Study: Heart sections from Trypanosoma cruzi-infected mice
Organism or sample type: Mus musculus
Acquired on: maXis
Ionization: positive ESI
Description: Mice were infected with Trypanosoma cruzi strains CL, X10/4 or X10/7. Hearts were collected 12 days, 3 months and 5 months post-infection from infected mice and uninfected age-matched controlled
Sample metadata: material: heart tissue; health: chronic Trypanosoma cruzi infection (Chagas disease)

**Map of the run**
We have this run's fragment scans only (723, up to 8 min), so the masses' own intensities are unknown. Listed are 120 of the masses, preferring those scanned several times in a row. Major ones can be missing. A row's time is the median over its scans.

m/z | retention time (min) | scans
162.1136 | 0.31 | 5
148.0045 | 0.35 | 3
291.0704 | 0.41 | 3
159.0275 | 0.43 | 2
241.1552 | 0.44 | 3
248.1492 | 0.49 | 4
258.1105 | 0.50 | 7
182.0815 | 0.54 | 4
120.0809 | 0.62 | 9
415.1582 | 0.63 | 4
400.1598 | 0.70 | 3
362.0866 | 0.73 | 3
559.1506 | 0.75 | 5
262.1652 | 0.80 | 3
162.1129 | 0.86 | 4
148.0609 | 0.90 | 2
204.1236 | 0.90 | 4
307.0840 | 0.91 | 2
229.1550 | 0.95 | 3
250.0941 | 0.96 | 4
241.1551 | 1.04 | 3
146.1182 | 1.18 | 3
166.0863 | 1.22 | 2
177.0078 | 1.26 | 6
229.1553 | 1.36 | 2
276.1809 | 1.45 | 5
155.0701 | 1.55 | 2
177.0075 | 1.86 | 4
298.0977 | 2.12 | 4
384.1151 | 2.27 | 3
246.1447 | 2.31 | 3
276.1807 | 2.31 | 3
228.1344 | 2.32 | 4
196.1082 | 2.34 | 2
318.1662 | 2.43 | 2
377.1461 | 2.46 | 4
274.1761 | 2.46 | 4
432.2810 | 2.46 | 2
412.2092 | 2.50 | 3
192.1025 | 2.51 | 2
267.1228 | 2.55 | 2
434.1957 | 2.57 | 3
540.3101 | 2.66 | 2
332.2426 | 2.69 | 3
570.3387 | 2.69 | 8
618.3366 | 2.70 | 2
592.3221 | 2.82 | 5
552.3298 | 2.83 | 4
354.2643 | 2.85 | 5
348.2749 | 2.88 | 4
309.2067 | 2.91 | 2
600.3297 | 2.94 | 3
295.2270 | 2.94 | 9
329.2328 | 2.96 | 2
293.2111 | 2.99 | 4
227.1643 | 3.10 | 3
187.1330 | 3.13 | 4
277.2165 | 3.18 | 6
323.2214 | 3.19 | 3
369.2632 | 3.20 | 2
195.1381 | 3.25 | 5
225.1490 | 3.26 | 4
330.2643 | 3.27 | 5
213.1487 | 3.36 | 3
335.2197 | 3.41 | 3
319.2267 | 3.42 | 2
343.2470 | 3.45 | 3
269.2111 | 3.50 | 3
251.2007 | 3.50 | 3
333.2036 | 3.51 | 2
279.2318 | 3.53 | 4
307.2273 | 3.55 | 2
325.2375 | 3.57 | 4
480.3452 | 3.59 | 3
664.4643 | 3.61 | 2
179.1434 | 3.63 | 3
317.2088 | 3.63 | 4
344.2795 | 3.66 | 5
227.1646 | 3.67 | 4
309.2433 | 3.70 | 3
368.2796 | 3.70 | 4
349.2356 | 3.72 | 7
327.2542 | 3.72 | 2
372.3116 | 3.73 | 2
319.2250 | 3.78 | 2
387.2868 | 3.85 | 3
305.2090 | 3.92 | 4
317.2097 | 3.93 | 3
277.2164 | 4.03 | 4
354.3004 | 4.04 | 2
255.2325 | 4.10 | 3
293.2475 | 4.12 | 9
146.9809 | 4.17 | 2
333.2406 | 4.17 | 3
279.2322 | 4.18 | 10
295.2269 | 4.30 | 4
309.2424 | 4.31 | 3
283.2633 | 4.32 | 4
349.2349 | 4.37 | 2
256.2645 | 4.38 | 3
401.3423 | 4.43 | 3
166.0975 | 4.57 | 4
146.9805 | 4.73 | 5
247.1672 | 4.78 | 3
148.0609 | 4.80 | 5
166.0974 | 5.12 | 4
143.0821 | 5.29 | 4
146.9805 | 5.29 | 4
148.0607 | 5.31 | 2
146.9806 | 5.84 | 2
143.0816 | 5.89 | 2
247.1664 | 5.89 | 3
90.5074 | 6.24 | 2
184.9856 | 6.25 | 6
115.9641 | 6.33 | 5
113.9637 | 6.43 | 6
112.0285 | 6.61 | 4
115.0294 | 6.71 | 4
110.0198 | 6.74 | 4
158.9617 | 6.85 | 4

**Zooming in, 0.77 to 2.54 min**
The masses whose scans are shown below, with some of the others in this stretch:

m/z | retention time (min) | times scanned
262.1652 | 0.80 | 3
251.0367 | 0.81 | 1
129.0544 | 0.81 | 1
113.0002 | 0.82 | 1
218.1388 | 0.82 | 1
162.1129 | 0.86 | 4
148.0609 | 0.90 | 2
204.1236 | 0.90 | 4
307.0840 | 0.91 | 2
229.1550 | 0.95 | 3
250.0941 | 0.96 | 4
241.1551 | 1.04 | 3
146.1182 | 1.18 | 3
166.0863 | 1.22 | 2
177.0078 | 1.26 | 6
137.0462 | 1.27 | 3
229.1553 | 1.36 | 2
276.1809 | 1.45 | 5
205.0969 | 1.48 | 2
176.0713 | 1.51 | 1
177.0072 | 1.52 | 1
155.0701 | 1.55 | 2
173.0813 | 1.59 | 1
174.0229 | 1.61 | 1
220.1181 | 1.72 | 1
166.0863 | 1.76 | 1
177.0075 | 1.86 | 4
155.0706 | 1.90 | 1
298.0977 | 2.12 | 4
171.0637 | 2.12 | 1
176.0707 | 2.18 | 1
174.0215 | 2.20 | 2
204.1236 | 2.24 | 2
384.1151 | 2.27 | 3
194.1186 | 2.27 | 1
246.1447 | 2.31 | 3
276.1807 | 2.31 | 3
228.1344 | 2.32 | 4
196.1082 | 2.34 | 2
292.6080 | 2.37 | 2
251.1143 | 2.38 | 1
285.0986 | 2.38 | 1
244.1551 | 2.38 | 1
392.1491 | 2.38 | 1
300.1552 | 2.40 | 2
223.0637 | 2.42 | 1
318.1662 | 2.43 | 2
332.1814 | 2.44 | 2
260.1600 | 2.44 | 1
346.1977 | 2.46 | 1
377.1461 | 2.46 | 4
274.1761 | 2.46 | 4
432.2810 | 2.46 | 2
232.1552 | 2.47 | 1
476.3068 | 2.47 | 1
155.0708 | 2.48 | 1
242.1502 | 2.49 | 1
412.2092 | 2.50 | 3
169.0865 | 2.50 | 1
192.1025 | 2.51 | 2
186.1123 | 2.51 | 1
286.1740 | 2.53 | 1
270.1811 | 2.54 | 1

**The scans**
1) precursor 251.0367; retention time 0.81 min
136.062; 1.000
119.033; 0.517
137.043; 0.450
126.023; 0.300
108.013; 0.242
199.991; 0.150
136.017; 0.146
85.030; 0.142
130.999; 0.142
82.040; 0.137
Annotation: Tentative composition C4H15N2O6S2+. The call may need more than this one scan.
Candidates for C2H7NO3S [2M+H]+, with the chance of each: Taurine, NCCS(=O)(=O)O 28%; something else 72%

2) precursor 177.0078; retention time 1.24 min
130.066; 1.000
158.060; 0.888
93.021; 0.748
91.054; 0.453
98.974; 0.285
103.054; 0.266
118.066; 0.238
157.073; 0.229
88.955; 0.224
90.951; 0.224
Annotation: Unassigned.

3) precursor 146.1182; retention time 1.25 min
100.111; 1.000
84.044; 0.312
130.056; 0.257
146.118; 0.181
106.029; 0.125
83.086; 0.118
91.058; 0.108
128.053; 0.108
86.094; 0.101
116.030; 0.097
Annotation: Composition C7H16NO2+; not identified further. This scan alone may not settle the call.

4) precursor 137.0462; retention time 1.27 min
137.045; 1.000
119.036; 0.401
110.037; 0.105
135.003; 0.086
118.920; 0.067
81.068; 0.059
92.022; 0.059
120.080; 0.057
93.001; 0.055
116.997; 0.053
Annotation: Neutral losses: H2O to 119.036. C5H5N4O+; most likely C5H4N4O as [M+H]+. No structure assigned.

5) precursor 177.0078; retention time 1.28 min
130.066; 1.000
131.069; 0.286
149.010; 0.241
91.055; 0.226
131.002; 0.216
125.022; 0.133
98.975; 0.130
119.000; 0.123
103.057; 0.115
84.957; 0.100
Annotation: Neutral losses: CH2O2 to 131.002.

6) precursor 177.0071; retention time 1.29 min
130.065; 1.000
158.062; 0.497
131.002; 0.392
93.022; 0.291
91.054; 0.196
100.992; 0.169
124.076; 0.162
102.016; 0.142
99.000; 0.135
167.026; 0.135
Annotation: Neutral losses: CH2O2 to 131.002.

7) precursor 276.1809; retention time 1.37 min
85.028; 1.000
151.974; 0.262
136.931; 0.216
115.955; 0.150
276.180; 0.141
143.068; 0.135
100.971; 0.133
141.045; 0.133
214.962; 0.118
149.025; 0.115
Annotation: Tentative composition C13H26NO5+. This scan alone may not settle the call. Some main peaks are unassigned, so the spectrum may be mixed.

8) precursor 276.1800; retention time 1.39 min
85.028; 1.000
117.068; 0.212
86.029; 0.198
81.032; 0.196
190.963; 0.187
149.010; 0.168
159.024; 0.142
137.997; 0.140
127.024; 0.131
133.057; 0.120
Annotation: Tentative composition C13H26NO5+. This scan alone may not settle the call. Some main peaks are unassigned, so the spectrum may be mixed.

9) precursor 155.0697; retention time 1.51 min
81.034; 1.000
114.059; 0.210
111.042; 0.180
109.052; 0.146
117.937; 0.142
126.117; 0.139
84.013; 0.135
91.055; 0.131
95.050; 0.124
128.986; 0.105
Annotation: Neutral losses: CH2O2 + H2O to 91.055. C8H11O3+; most likely C8H10O3 as [M+H]+. No structure assigned.
Candidates for C8H10O3 [M+H]+, with the chance of each: Furfuryl propionate, CCC(=O)OCc1ccco1 38%; methyl 3-(furan-3-yl)propanoate, COC(=O)CCc1ccoc1 8%; something else 54%

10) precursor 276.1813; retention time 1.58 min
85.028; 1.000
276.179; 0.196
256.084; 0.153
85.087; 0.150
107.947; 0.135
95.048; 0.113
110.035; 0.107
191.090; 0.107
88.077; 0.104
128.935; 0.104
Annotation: C13H26NO5+; most likely C13H25NO5 as [M+H]+. No structure assigned. This scan alone may not settle the call.

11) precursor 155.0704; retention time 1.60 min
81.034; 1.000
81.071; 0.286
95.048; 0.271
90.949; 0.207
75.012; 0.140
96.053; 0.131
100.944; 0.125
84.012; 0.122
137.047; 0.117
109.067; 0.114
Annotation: Neutral losses: C2H2O3 to 81.071. C8H11O3+; most likely C8H10O3 as [M+H]+. No structure assigned.

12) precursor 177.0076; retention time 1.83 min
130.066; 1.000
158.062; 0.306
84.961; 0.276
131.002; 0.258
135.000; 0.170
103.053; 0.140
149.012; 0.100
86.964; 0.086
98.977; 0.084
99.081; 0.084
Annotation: Neutral losses: CH2O2 to 131.002.

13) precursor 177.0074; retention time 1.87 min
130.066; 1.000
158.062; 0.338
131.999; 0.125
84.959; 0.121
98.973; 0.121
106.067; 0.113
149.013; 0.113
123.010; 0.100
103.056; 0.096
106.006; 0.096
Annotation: Neutral losses: CO to 149.013.

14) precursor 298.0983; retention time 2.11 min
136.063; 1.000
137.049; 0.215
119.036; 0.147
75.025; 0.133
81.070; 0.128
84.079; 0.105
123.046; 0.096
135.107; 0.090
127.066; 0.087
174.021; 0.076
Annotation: Tentatively 5'-methylthioadenosine, CSCC1OC(n2cnc3c(N)ncnc32)C(O)C1O (C11H15N5O3S, [M+H]+). Class: 5'-deoxyribonucleosides.
Candidates for C11H15N5O3S [M+H]+, with the chance of each: 5'-methylthioadenosine, CSCC1OC(n2cnc3c(N)ncnc32)C(O)C1O 57%; CSC1C(O)C(CO)OC1n1cnc2c(N)ncnc21 6%; something else 37%

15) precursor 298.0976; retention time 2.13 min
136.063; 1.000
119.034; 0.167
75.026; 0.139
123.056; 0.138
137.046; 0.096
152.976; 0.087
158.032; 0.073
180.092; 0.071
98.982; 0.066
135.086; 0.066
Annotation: Tentatively 5'-methylthioadenosine, CSCC1OC(n2cnc3c(N)ncnc32)C(O)C1O (C11H15N5O3S, [M+H]+).
Candidates for C11H15N5O3S [M+H]+, with the chance of each: 5'-methylthioadenosine, CSCC1OC(n2cnc3c(N)ncnc32)C(O)C1O 61%; CC1(n2cnc3c(N)ncnc32)OC(CO)C(O)C1S 3%; CSC1C(O)C(CO)OC1n1cnc2c(N)ncnc21 3%; something else 33%

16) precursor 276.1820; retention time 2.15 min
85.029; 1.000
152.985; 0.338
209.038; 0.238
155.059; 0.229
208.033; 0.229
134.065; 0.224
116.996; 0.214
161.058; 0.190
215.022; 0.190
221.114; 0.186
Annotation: Tentative composition C13H26NO5+. This scan alone may not settle the call. Some main peaks are unassigned, so the spectrum may be mixed.

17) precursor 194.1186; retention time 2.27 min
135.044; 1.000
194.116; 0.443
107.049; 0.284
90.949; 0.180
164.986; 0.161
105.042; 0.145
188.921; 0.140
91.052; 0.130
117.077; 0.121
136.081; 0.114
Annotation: Composition C11H16NO2+; not identified further.

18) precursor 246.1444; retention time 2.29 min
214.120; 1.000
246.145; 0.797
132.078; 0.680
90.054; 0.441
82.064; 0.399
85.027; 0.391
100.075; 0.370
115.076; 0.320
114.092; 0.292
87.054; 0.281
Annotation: Neutral losses: CH4O to 214.120. By mass alone: 90.054 C3H8NO2+. Ranked ion formulas (unconfirmed): C10H20N3O4+, score 0.20.

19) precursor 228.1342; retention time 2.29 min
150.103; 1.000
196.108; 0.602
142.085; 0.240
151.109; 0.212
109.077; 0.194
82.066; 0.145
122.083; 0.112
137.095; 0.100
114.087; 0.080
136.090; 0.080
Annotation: Neutral losses: CH4O to 196.108. Tentative composition C10H18N3O3+. This scan alone may not settle the call.

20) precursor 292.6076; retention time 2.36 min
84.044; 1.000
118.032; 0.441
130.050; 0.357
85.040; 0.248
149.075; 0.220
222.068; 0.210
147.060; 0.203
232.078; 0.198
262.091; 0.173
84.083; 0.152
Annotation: By mass alone: 85.040 C3H5N2O+.

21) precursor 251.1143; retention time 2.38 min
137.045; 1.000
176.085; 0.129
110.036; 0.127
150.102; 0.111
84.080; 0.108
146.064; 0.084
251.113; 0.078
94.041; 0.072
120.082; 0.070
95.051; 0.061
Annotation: C11H15N4O3+; most likely C11H14N4O3 as [M+H]+. No structure assigned.
Candidates for C11H14N4O3 [M+H]+, with the chance of each: Aristeromycin M, CC1CC(n2cnc3c(=O)[nH]cnc32)C(O)C1O 14%; 9-[(2S,5S)-5-ethyl-4-hydroxyoxolan-2-yl]-1H-purin-6-one, CCC1OC(n2cnc3c(=O)[nH]cnc32)CC1O 6%; CC1CC(n2cnc3c(=O)[nH]cnc32)OC1CO 6%; something else 74%

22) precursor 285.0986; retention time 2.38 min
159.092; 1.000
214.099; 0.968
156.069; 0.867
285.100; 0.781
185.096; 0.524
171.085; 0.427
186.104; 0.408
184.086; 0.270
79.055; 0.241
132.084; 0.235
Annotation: By mass alone: 79.055 C6H7+.

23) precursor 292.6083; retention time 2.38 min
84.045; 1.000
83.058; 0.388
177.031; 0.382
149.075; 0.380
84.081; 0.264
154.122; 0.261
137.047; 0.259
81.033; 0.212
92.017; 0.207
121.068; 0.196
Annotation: By mass alone: 84.081 C5H10N+. Commonly read as 84.081 (lysine or pipecolate immonium), though other structures fit.

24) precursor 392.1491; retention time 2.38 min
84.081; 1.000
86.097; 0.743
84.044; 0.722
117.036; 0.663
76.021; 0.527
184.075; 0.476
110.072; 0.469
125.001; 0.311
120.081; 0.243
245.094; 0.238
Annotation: By mass alone: 120.081 C8H10N+, 86.097 C5H12N+, 84.081 C5H10N+. Commonly read as 120.081 (phenylalanine immonium), 84.081 (lysine or pipecolate immonium), though other structures fit. Ranked ion formulas (unconfirmed): C15H26N3O7S+, score 0.11.

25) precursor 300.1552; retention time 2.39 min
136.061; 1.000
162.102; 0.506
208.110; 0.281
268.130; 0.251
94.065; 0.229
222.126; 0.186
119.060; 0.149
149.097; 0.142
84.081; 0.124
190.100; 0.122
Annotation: Neutral losses: CH4O to 268.130. By mass alone: 84.081 C5H10N+. Ranked ion formulas (unconfirmed): C13H22N3O5+, score 0.22.

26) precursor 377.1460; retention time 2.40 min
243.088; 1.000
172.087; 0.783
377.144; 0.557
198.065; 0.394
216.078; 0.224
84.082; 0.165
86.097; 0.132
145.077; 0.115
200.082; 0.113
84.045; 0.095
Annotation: [M+H]+ of C17H20N4O6, probably Riboflavin, Cc1cc2nc3c(=O)[nH]c(=O)nc-3n(CC(O)C(O)C(O)CO)c2cc1C. Class: Pteridines and derivatives.
Candidates for C17H20N4O6 [M+H]+, with the chance of each: Riboflavin, Cc1cc2nc3c(=O)[nH]c(=O)nc-3n(CC(O)C(O)C(O)CO)c2cc1C 85%; something else 15%

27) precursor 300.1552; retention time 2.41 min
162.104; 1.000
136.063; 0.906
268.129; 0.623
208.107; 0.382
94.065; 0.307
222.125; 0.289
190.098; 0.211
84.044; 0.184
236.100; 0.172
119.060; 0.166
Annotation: Neutral losses: CH4O to 268.129. Tentative composition C13H22N3O5+. The call may need more than this one scan.

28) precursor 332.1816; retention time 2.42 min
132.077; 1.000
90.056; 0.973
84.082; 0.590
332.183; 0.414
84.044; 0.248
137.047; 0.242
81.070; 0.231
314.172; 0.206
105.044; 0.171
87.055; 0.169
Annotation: Neutral losses: H2O to 314.172. Tentative composition C14H26N3O6+. The call may need more than this one scan.
Candidates for C14H25N3O6 [M+H]+, with the chance of each: Ile-Ala-Glu, CCC(C)C(N)C(=O)NC(C)C(=O)NC(CCC(=O)O)C(=O)O 17%; Ala-Ile-Glu, CCC(C)C(NC(=O)C(C)N)C(=O)NC(CCC(=O)O)C(=O)O 8%; something else 75%

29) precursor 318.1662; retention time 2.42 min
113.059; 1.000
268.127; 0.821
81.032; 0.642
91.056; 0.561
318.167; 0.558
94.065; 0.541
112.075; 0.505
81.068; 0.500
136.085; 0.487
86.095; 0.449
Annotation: By mass alone: 86.095 C5H12N+. Commonly read as 86.095 (leucine or isoleucine immonium), though other structures fit. Ranked ion formulas (unconfirmed): C13H24N3O6+, score 0.58. Top candidate: [M+H]+ of C13H23N3O6.

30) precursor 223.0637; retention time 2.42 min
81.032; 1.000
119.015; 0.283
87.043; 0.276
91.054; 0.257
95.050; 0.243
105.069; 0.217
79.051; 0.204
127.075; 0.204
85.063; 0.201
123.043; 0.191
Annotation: By mass alone: 95.050 C6H7O+, 87.043 C4H7O2+.

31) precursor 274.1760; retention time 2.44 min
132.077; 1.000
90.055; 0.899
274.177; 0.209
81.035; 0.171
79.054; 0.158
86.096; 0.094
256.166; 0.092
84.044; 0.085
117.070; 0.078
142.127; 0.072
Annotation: Tentative composition C12H24N3O4+. Class: Carboxylic acids and derivatives. This scan alone may not settle the call.

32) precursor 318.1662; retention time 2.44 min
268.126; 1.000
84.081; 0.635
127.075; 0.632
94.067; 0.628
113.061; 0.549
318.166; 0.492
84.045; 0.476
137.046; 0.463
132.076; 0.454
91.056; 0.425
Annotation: By mass alone: 84.081 C5H10N+, 84.045 C4H6NO+. Commonly read as 84.081 (lysine or pipecolate immonium), 84.045 (glutamate or glutamine fragment), though other structures fit.

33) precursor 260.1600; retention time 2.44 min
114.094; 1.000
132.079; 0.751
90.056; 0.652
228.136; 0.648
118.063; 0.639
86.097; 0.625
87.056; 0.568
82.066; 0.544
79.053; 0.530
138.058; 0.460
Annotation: By mass alone: 90.056 C3H8NO2+, 87.056 C3H7N2O+, 86.097 C5H12N+, 82.066 C5H8N+. Commonly read as 86.097 (leucine or isoleucine immonium), though other structures fit.

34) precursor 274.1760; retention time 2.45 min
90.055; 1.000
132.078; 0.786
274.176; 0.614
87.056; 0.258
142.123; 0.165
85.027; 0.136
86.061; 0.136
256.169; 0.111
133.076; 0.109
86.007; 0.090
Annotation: Tentative composition C12H24N3O4+. Class: Carboxylic acids and derivatives. This scan alone may not settle the call.

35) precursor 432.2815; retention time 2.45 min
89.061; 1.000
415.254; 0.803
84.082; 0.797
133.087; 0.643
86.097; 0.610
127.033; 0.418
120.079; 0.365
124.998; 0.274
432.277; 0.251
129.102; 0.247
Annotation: Neutral losses: NH3 to 415.254. Tentative composition C18H42NO10+. The call may need more than this one scan.

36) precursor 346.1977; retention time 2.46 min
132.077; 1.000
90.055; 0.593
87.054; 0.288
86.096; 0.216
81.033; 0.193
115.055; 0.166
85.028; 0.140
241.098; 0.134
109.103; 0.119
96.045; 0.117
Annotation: By mass alone: 109.103 C8H13+, 90.055 C3H8NO2+, 86.096 C5H12N+. Commonly read as 86.096 (leucine or isoleucine immonium), though other structures fit. Ranked ion formulas (unconfirmed): C15H28N3O6+, score 0.40.

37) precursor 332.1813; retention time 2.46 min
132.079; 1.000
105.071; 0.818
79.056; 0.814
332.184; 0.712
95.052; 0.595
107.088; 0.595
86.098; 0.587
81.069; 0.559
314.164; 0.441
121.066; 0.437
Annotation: By mass alone: 105.071 C8H9+, 86.098 C5H12N+, 79.056 C6H7+. Commonly read as 86.098 (leucine or isoleucine immonium), though other structures fit.

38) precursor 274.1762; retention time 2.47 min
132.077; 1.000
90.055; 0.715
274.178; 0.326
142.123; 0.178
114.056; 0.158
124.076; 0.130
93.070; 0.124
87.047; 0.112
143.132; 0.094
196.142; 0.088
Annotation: Tentative composition C12H24N3O4+. Class: Carboxylic acids and derivatives. This scan alone may not settle the call.

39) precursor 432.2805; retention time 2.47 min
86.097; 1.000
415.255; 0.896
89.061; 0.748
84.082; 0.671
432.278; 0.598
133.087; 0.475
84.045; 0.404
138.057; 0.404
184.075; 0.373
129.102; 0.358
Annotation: Neutral losses: NH3 to 415.255. By mass alone: 89.061 C4H9O2+, 86.097 C5H12N+, 84.082 C5H10N+, 84.045 C4H6NO+. Commonly read as 89.061 (polyethylene glycol unit), 84.082 (lysine or pipecolate immonium), 84.045 (glutamate or glutamine fragment), though other structures fit.

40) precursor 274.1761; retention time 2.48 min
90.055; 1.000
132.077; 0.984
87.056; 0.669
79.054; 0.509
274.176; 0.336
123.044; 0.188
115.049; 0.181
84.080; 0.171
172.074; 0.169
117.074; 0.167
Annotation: Tentative composition C12H24N3O4+. Class: Carboxylic acids and derivatives. This scan alone may not settle the call.

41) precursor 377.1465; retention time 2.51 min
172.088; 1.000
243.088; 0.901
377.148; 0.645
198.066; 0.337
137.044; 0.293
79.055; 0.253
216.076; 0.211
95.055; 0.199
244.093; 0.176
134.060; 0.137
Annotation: [M+H]+ of C17H20N4O6, probably Riboflavin, Cc1cc2nc3c(=O)[nH]c(=O)nc-3n(CC(O)C(O)C(O)CO)c2cc1C. Class: Pteridines and derivatives.
Candidates for C17H20N4O6 [M+H]+, with the chance of each: Riboflavin, Cc1cc2nc3c(=O)[nH]c(=O)nc-3n(CC(O)C(O)C(O)CO)c2cc1C 77%; Cc1cc2nc3[nH]c(=O)n(CC(O)C(O)C(O)CO)c(=O)c3nc2cc1C 8%; Cc1cc2nc(-c3nnco3)c(=O)n(CC(O)C(O)C(O)CO)c2cc1C 6%; something else 9%

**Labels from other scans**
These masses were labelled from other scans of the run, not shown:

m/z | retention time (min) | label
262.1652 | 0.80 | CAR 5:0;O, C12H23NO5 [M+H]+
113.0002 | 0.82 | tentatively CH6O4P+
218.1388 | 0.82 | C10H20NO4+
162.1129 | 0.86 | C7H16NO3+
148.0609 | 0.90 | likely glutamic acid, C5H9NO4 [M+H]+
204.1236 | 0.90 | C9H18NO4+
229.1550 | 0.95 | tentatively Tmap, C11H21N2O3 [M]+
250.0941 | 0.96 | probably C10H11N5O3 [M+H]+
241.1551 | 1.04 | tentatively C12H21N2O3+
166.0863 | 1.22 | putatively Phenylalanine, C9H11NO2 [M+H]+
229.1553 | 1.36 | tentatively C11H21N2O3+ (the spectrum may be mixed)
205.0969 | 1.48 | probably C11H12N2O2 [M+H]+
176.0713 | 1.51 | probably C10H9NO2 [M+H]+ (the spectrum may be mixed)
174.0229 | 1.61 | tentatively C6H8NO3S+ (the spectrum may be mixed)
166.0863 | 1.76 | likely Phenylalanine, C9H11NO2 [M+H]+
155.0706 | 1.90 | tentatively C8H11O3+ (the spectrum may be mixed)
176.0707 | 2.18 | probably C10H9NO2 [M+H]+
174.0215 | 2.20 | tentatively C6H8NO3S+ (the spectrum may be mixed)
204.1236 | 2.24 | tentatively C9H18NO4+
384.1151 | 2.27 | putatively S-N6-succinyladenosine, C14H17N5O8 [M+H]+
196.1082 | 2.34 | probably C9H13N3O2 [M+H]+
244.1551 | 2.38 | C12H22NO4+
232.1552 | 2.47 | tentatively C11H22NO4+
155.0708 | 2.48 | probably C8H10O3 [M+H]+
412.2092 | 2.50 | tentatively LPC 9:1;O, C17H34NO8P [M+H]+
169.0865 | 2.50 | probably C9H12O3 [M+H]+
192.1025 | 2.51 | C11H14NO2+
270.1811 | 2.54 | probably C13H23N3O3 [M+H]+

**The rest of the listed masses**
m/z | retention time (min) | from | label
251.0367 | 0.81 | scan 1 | tentatively C4H15N2O6S2+
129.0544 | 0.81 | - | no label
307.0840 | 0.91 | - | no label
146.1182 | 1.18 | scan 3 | probably C7H16NO2+
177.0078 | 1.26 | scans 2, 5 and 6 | no label
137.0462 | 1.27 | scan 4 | probably C5H4N4O [M+H]+
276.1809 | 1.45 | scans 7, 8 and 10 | probably C13H25NO5 [M+H]+
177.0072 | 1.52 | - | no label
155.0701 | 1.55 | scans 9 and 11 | probably C8H10O3 [M+H]+
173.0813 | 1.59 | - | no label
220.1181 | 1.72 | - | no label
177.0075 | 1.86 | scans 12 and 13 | no label
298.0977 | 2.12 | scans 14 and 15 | tentatively 5'-methylthioadenosine, C11H15N5O3S [M+H]+
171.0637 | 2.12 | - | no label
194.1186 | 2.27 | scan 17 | probably C11H16NO2+
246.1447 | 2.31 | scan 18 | no label
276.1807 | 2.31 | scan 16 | tentatively C13H26NO5+ (the spectrum may be mixed)
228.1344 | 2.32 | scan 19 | tentatively C10H18N3O3+
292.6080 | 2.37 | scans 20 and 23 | no label
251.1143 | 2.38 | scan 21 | probably C11H14N4O3 [M+H]+
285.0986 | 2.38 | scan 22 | no label
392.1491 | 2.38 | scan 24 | no label
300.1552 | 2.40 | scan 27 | tentatively C13H22N3O5+
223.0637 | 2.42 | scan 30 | no label
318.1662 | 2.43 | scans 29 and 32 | no label
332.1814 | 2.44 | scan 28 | tentatively C14H26N3O6+
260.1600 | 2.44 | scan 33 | no label
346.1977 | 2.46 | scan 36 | no label
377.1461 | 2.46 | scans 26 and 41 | likely Riboflavin, C17H20N4O6 [M+H]+
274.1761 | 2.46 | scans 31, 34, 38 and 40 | tentatively C12H24N3O4+
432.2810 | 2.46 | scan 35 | tentatively C18H42NO10+
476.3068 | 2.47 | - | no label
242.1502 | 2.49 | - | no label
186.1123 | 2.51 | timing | probably [M+NH4]+ of the molecule that gives 169.0865 (C9H12O3)
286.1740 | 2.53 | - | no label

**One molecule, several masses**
- At 2.50 min, 2 masses probably come from one molecule, C9H12O3: 169.0865 [M+H]+ and 186.1123 [M+NH4]+.